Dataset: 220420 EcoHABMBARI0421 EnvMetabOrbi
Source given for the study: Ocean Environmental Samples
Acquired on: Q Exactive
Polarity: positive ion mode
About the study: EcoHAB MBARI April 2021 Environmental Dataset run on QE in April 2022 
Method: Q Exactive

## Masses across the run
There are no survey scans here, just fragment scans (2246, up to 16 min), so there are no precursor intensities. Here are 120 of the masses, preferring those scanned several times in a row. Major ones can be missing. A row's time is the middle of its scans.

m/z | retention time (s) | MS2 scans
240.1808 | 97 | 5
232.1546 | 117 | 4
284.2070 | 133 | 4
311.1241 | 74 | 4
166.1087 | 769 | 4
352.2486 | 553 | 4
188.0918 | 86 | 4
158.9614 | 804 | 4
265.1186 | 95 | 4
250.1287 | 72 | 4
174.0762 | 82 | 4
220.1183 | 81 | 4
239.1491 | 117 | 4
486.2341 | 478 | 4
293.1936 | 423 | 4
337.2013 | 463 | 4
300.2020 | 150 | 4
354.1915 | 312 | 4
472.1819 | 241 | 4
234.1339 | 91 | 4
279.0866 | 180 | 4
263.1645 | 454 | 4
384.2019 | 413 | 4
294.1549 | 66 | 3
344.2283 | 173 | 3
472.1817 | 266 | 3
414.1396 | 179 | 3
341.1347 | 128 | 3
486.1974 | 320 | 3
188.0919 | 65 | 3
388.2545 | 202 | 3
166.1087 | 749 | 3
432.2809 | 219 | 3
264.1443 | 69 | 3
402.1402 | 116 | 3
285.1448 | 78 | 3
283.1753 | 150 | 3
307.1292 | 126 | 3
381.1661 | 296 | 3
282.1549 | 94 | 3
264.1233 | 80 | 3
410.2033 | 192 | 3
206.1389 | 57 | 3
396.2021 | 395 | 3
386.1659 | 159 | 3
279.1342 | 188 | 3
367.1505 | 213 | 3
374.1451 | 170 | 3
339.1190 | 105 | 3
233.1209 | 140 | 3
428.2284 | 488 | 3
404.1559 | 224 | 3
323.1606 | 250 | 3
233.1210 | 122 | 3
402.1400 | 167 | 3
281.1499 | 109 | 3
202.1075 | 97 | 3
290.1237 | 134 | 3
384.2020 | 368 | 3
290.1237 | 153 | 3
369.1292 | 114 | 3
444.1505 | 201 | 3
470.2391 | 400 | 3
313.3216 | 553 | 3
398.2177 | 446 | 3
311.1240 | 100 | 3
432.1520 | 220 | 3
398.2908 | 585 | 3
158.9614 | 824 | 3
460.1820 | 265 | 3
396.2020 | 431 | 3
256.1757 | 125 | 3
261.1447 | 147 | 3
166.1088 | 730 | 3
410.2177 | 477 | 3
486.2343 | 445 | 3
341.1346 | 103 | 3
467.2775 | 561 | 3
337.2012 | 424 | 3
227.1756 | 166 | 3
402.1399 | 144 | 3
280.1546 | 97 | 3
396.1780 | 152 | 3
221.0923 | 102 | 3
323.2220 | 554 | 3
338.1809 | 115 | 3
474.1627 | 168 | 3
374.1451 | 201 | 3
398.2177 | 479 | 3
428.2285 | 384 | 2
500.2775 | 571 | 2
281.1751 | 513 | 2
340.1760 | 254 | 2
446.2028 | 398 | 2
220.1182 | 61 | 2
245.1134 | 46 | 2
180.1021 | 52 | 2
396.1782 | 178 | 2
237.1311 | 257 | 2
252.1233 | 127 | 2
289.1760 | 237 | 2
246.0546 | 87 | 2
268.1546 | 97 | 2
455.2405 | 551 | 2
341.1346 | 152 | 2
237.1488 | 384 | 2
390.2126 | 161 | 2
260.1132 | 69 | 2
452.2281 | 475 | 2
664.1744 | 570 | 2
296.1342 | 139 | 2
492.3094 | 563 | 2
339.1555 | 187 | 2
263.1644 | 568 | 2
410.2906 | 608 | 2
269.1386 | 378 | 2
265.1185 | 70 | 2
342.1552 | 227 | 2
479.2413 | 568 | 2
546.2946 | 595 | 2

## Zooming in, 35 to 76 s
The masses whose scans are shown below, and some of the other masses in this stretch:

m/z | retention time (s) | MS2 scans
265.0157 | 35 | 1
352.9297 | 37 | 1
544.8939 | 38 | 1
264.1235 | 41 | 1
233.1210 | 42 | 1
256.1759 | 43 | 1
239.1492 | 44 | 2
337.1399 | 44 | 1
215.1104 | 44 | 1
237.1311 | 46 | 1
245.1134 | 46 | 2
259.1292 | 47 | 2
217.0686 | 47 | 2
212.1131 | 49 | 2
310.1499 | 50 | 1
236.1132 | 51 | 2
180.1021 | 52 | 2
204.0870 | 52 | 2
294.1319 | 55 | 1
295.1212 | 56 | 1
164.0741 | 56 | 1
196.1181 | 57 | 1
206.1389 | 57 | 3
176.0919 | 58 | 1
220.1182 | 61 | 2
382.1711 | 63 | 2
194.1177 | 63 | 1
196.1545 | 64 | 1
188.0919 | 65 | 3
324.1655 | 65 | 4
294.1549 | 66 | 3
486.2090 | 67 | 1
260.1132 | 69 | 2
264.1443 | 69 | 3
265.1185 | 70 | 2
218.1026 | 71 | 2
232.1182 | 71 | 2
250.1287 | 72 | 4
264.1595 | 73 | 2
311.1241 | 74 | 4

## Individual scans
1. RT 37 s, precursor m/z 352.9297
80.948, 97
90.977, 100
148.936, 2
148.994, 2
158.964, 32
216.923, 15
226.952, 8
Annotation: Likely inorganic or metal-containing ion. (p = 0.80)

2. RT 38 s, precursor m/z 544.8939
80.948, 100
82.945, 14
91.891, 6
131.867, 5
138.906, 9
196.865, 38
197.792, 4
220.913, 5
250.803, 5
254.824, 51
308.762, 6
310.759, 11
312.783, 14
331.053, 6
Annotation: Likely inorganic or metal-containing ion. (p = 0.80)

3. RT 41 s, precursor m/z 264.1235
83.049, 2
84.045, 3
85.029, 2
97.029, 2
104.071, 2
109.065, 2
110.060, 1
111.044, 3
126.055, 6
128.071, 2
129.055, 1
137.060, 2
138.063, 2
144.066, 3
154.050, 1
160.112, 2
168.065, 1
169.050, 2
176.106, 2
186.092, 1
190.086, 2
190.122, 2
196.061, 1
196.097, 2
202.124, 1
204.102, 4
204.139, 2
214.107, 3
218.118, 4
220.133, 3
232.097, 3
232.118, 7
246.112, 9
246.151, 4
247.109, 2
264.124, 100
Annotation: Ion formula probably C14H18NO4+. (p = 0.88).
Fragment ions: 264.124: C14H18NO4+ precursor; 246.112: C14H16NO3+ (H2O lost); 232.097: C13H14NO3+ (CH4O lost); 220.133: C13H18NO2+ (CO2 lost); 218.118: C13H16NO2+ (CH2O2 lost); 214.107: C10H16NO4+ (C4H2 lost); 204.102: C12H14NO2+ (C2H4O2 lost); 202.124: C13H16NO+ (CH2O3 lost); 196.097: C10H14NO3+ (C4H4O lost); 196.061: C9H10NO4+ (C5H8 lost); 190.122: C12H16NO+ (C2H2O3 lost); 190.086: C11H12NO2+ (C3H6O2 lost); 186.092: C12H12NO+ (C2H6O3 lost); 176.106: C11H14NO+ (C3H4O3 lost); 169.050: C8H9O4+ (C6H9N lost); 168.065: C8H10NO3+ (C6H8O lost); 160.112: C11H14N+; 154.050: C7H8NO3+; 144.066: C6H10NO3+; 137.060: C8H9O2+; 129.055: C6H9O3+; 128.071: C6H10NO2+; 126.055: C6H8NO2+; 111.044: C6H7O2+; 110.060: C6H8NO+; 109.065: C7H9O+; 104.071: C4H10NO2+; 97.029: C5H5O2+; 85.029: C4H5O2+; 84.045: C4H6NO+; 83.049: C5H7O+

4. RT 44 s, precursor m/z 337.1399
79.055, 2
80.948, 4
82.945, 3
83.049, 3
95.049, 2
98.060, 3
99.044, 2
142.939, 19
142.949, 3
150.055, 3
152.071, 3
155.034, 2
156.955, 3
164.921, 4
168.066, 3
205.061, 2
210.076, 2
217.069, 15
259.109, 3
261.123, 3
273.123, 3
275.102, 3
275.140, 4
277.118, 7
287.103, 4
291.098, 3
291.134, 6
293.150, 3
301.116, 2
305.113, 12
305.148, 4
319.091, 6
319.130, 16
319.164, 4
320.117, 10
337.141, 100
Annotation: The ion is C16H21N2O6+. A better scan would help confirm this. (p = 0.97).
Fragment ions: 337.141: C16H21N2O6+ precursor; 319.130: C16H19N2O5+ (H2O lost); 305.113: C15H17N2O5+ (CH4O lost); 293.150: C15H21N2O4+ (CO2 lost); 291.134: C15H19N2O4+ (CH2O2 lost); 291.098: C14H15N2O5+ (C2H6O lost); 287.103: C15H15N2O4+; 277.118: C14H17N2O4+ (C2H4O2 lost); 275.140: C15H19N2O3+ (CH2O3 lost); 275.102: C14H15N2O4+ (C2H6O2 lost); 261.123: C14H17N2O3+ (C2H4O3 lost); 210.076: C10H12NO4+; 205.061: C10H9N2O3+; 168.066: C8H10NO3+; 155.034: C7H7O4+; 152.071: C8H10NO2+; 150.055: C8H8NO2+; 99.044: C5H7O2+; 98.060: C5H8NO+; 95.049: C6H7O+; 83.049: C5H7O+; 79.055: C6H7+

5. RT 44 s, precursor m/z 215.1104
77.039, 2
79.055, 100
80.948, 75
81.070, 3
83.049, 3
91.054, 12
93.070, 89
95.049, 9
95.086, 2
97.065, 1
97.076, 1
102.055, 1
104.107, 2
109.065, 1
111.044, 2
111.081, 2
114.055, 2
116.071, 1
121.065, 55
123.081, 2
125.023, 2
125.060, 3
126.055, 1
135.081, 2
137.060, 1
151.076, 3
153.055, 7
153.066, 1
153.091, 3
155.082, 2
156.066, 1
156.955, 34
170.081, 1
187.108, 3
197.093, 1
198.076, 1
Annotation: Ion formula probably C11H19O2S+. (p = 0.71).
Fragment ions: 121.065: C8H9O+; 95.049: C6H7O+; 93.070: C7H9+; 91.054: C7H7+; 79.055: C6H7+

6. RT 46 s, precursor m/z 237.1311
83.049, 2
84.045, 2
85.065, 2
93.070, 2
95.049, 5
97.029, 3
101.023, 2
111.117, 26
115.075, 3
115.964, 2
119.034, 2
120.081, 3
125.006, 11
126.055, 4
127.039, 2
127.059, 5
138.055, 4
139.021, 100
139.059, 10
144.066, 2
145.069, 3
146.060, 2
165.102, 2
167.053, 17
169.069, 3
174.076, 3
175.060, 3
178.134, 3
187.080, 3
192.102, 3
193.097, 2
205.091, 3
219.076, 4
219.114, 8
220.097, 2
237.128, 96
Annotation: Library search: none. Formula candidates: C14H21OS+, score 0.49. Fragments with one fitting formula: 111.117 C8H15+, 95.049 C6H7O+.

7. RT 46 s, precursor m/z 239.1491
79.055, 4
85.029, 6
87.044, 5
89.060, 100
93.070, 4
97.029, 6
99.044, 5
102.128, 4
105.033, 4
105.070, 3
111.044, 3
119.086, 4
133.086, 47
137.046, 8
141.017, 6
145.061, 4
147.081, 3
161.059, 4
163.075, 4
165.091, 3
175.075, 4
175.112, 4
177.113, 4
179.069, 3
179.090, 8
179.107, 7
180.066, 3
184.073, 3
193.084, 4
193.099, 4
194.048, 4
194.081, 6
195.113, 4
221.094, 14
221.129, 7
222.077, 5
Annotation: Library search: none. Formula candidates: C10H23O6+, score 0.44. Fragments with one fitting formula: 137.046 C5H5N4O+, 133.086 C6H13O3+, 89.060 C4H9O2+.

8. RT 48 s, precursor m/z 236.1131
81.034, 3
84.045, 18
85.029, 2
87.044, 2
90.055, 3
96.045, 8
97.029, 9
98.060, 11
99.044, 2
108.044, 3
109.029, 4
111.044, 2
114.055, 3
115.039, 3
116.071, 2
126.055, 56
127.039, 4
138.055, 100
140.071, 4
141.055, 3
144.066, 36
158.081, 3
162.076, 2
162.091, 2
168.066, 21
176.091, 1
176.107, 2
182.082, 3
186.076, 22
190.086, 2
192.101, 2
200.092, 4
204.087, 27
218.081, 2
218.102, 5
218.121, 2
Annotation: [M+H]+ of C9H17NO6; probably Methyl 2-acetamido-2-deoxy-glucopyranoside, COC1OC(CO)C(O)C(O)C1NC(C)=O or a near isomer. (p = 0.78). Likely class: Organooxygen compounds.
Fragment ions: 218.102: C9H16NO5+ (H2O lost); 204.087: C8H14NO5+ (CH4O lost); 186.076: C8H12NO4+; 168.066: C8H10NO3+; 144.066: C6H10NO3+ (C3H8O3 lost); 138.055: C7H8NO2+; 126.055: C6H8NO2+; 109.029: C6H5O2+; 98.060: C5H8NO+; 97.029: C5H5O2+; 96.045: C5H6NO+; 84.045: C4H6NO+

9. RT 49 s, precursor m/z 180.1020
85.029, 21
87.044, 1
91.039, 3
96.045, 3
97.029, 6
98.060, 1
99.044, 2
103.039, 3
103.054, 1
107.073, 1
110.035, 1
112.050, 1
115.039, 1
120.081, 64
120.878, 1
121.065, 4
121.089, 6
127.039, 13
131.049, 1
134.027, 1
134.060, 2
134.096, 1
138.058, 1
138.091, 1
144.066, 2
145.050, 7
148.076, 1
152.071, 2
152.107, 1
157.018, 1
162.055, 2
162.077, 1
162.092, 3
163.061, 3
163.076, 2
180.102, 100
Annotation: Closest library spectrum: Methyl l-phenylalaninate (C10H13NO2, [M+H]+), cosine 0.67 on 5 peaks; too weak to name it. Formula candidates: C10H14NO2+, score 0.83. If right, neutral C10H13NO2, [M+H]+. Assuming C10H14NO2+: assigned product ions: 162.092 C10H12NO+, 121.065 C8H9O+, 120.081 C8H10N+, 97.029 C5H5O2+, 96.045 C5H6NO+, 85.029 C4H5O2+. Neutral losses: C2H4O2 to 120.081.

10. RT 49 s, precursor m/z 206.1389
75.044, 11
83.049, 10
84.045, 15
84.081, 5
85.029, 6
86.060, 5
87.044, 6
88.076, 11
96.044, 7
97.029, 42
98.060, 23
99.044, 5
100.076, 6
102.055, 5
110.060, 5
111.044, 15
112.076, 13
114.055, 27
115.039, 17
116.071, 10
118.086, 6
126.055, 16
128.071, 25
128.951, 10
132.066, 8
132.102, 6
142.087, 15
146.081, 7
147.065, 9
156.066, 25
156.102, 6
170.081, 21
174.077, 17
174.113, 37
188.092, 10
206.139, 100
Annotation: [M+H]+ of C9H19NO4; a weak lead is 4-(dimethylamino)-2-methoxy-6-methyloxane-3,5-diol, COC1OC(C)C(O)C(N(C)C)C1O or something close to it. (p = 0.50).
Possible structures for C9H19NO4 [M+H]+ (probability): 4-(dimethylamino)-2-methoxy-6-methyloxane-3,5-diol, COC1OC(C)C(O)C(N(C)C)C1O 0.17; other 0.83
Fragment ions: 206.139: C9H20NO4+ precursor; 174.113: C8H16NO3+ (CH4O lost); 156.102: C8H14NO2+; 147.065: C6H11O4+ (C3H9N lost); 146.081: C6H12NO3+ (C3H8O lost); 142.087: C7H12NO2+; 132.102: C6H14NO2+ (C3H6O2 lost); 132.066: C5H10NO3+ (C4H10O lost); 128.071: C6H10NO2+; 126.055: C6H8NO2+; 118.086: C5H12NO2+ (C4H8O2 lost); 116.071: C5H10NO2+ (C4H10O2 lost); 112.076: C6H10NO+; 111.044: C6H7O2+; 110.060: C6H8NO+; 102.055: C4H8NO2+; 100.076: C5H10NO+; 99.044: C5H7O2+; 98.060: C5H8NO+; 97.029: C5H5O2+; 96.044: C5H6NO+; 88.076: C4H10NO+; 87.044: C4H7O2+; 86.060: C4H8NO+; 85.029: C4H5O2+; 84.081: C5H10N+; 84.045: C4H6NO+; 83.049: C5H7O+; 75.044: C3H7O2+

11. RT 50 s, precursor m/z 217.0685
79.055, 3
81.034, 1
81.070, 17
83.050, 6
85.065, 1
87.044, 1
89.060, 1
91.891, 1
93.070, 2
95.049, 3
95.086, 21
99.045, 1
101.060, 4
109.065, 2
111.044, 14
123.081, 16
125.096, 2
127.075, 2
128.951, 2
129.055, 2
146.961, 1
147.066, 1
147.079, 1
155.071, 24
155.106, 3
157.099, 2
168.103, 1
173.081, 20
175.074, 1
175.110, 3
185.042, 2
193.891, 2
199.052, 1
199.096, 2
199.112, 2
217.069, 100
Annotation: Ion formula probably C7H14NaO6+. (p = 0.88).
Fragment ions: 217.069: C7H14NaO6+ precursor; 185.042: C6H10NaO5+ (CH4O lost); 147.066: C6H11O4+ (CH3NaO2 lost); 129.055: C6H9O3+; 111.044: C6H7O2+; 109.065: C7H9O+; 101.060: C5H9O2+; 99.045: C5H7O2+; 95.049: C6H7O+; 89.060: C4H9O2+; 87.044: C4H7O2+; 85.065: C5H9O+; 83.050: C5H7O+; 81.070: C6H9+; 81.034: C5H5O+; 79.055: C6H7+

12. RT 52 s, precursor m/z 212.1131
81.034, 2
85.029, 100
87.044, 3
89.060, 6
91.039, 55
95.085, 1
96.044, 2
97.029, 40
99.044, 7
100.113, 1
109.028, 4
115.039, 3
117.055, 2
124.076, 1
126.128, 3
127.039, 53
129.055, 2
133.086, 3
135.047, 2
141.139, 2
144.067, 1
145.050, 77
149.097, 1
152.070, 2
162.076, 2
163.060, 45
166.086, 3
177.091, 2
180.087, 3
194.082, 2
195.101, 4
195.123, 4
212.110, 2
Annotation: [M+NH4]+ of C7H14O6; a weak lead is Methyl beta-galactoside, COC1OC(CO)C(O)C(O)C1O or something close to it. (p = 0.51).
Fragment ions: 163.060: C6H11O5+; 145.050: C6H9O4+; 127.039: C6H7O3+; 99.044: C5H7O2+; 97.029: C5H5O2+; 91.039: C3H7O3+; 89.060: C4H9O2+; 85.029: C4H5O2+

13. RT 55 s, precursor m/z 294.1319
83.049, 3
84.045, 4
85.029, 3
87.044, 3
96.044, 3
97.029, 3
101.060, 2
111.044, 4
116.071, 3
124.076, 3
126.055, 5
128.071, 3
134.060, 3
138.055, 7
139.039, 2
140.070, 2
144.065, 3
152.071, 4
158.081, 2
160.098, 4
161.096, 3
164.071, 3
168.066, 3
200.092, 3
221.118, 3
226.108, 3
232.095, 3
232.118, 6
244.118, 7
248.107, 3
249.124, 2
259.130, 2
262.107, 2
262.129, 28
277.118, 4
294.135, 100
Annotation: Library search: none. No confident formula. Fragments with one fitting formula: 168.066 C8H10NO3+, 158.081 C7H12NO3+, 152.071 C8H10NO2+, 144.065 C6H10NO3+, 140.070 C7H10NO2+, 139.039 C7H7O3+, 138.055 C7H8NO2+, 128.071 C6H10NO2+, 126.055 C6H8NO2+, 124.076 C7H10NO+, 116.071 C5H10NO2+, 111.044 C6H7O2+, 101.060 C5H9O2+, 97.029 C5H5O2+, 96.044 C5H6NO+, 87.044 C4H7O2+, 85.029 C4H5O2+, 84.045 C4H6NO+, 83.049 C5H7O+.

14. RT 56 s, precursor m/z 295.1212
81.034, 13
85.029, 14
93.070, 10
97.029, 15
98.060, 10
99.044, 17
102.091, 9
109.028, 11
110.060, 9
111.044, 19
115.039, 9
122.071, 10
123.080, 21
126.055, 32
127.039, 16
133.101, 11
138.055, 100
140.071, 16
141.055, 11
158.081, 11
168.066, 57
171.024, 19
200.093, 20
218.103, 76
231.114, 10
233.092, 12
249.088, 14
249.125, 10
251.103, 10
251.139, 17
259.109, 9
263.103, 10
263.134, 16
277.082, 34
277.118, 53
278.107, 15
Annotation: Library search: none. No confident formula. Fragments with one fitting formula: 140.071 C7H10NO2+, 138.055 C7H8NO2+, 133.101 C10H13+, 126.055 C6H8NO2+, 122.071 C6H8N3+, 115.039 C5H7O3+, 111.044 C6H7O2+, 110.060 C6H8NO+, 109.028 C6H5O2+, 102.091 C5H12NO+, 99.044 C5H7O2+, 98.060 C5H8NO+, 97.029 C5H5O2+, 93.070 C7H9+, 85.029 C4H5O2+, 81.034 C5H5O+.

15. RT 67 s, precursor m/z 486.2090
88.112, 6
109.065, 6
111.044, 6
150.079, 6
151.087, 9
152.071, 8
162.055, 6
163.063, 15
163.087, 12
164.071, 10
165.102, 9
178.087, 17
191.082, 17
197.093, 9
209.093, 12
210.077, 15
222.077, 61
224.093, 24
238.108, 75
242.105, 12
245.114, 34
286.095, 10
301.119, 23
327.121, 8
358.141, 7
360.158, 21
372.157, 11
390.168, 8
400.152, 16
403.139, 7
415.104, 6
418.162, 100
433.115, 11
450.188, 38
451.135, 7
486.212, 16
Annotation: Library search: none. No confident formula. Neutral losses: 2 H2O to 450.188. Fragments with one fitting formula: 165.102 C9H13N2O+, 152.071 C8H10NO2+, 151.087 C8H11N2O+, 111.044 C6H7O2+, 109.065 C7H9O+, 88.112 C5H14N+.

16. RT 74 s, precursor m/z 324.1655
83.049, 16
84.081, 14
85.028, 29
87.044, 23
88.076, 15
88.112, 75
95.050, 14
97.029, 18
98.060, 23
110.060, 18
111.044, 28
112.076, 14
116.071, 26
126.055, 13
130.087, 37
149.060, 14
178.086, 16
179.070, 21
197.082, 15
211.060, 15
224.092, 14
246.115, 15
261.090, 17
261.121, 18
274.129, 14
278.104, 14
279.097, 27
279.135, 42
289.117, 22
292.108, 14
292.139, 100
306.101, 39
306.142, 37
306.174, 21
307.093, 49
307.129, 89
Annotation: Ion C13H26NO8+, likely [M+H]+ of C13H25NO8; structure open. A better scan would help confirm this. (p = 0.92).
Fragment ions: 292.139: C12H22NO7+ (CH4O lost); 274.129: C12H20NO6+; 224.092: C11H14NO4+; 211.060: C10H11O5+; 197.082: C10H13O4+; 179.070: C10H11O3+; 178.086: C10H12NO2+; 149.060: C9H9O2+; 130.087: C6H12NO2+; 126.055: C6H8NO2+; 116.071: C5H10NO2+; 112.076: C6H10NO+; 111.044: C6H7O2+; 110.060: C6H8NO+; 98.060: C5H8NO+; 97.029: C5H5O2+; 95.050: C6H7O+; 88.112: C5H14N+; 88.076: C4H10NO+; 87.044: C4H7O2+; 85.028: C4H5O2+; 84.081: C5H10N+; 83.049: C5H7O+

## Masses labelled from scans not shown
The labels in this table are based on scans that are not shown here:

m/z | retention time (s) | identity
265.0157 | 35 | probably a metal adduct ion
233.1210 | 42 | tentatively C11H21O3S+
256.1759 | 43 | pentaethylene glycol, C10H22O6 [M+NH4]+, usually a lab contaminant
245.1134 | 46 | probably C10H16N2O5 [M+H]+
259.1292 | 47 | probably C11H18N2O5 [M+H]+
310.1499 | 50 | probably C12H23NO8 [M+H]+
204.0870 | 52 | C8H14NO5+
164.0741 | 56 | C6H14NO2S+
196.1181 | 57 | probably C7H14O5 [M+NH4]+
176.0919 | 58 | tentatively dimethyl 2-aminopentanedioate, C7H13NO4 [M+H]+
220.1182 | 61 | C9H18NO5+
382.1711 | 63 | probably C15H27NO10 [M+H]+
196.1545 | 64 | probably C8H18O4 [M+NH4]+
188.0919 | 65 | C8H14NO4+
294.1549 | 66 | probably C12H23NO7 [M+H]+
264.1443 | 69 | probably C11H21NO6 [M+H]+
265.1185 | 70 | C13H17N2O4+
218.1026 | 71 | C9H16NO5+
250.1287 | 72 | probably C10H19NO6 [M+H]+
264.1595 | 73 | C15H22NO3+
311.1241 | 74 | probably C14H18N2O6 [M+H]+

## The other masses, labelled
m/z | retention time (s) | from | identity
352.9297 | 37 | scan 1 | probably an inorganic or metal-containing ion
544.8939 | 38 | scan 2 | probably an inorganic or metal-containing ion
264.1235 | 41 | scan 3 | tentatively C14H18NO4+
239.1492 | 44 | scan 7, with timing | probably [M+H]+ of the molecule that gives 256.1759 (pentaethylene glycol), usually a lab contaminant
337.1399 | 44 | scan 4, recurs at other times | probably C16H21N2O6+ (perhaps background, or a peak's tail)
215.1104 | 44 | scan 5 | tentatively C11H19O2S+
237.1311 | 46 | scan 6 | unknown
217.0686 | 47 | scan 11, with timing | probably [M+Na]+ of the molecule that gives 212.1131 (tentatively Methyl beta-galactoside or an isomer)
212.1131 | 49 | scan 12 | tentatively Methyl beta-galactoside or an isomer, C7H14O6 [M+NH4]+
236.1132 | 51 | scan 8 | likely Methyl 2-acetamido-2-deoxy-glucopyranoside or an isomer, C9H17NO6 [M+H]+
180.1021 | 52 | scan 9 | unknown
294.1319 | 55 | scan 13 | unknown
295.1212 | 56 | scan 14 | unknown
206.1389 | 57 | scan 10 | tentatively 4-(dimethylamino)-2-methoxy-6-methyloxane-3,5-diol or an isomer, C9H19NO4 [M+H]+
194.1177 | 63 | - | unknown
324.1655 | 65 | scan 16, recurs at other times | probably C13H25NO8 [M+H]+ (perhaps background, or a peak's tail)
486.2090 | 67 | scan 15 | unknown
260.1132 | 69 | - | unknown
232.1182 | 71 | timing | probably [M+H-H2O]+ of the molecule that gives 250.1287 (C10H19NO6)

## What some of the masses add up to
- At 43 s, 2 masses probably come from one molecule, pentaethylene glycol (C10H22O6), usually a lab contaminant: 256.1759 [M+NH4]+ and 239.1492 [M+H]+.
- At 49 s, 2 masses probably come from one molecule, tentatively Methyl beta-galactoside or an isomer (C7H14O6): 212.1131 [M+NH4]+ and 217.0686 [M+Na]+.
- At 72 s, 2 masses probably come from one molecule, C10H19NO6: 250.1287 [M+H]+ and 232.1182 [M+H-H2O]+.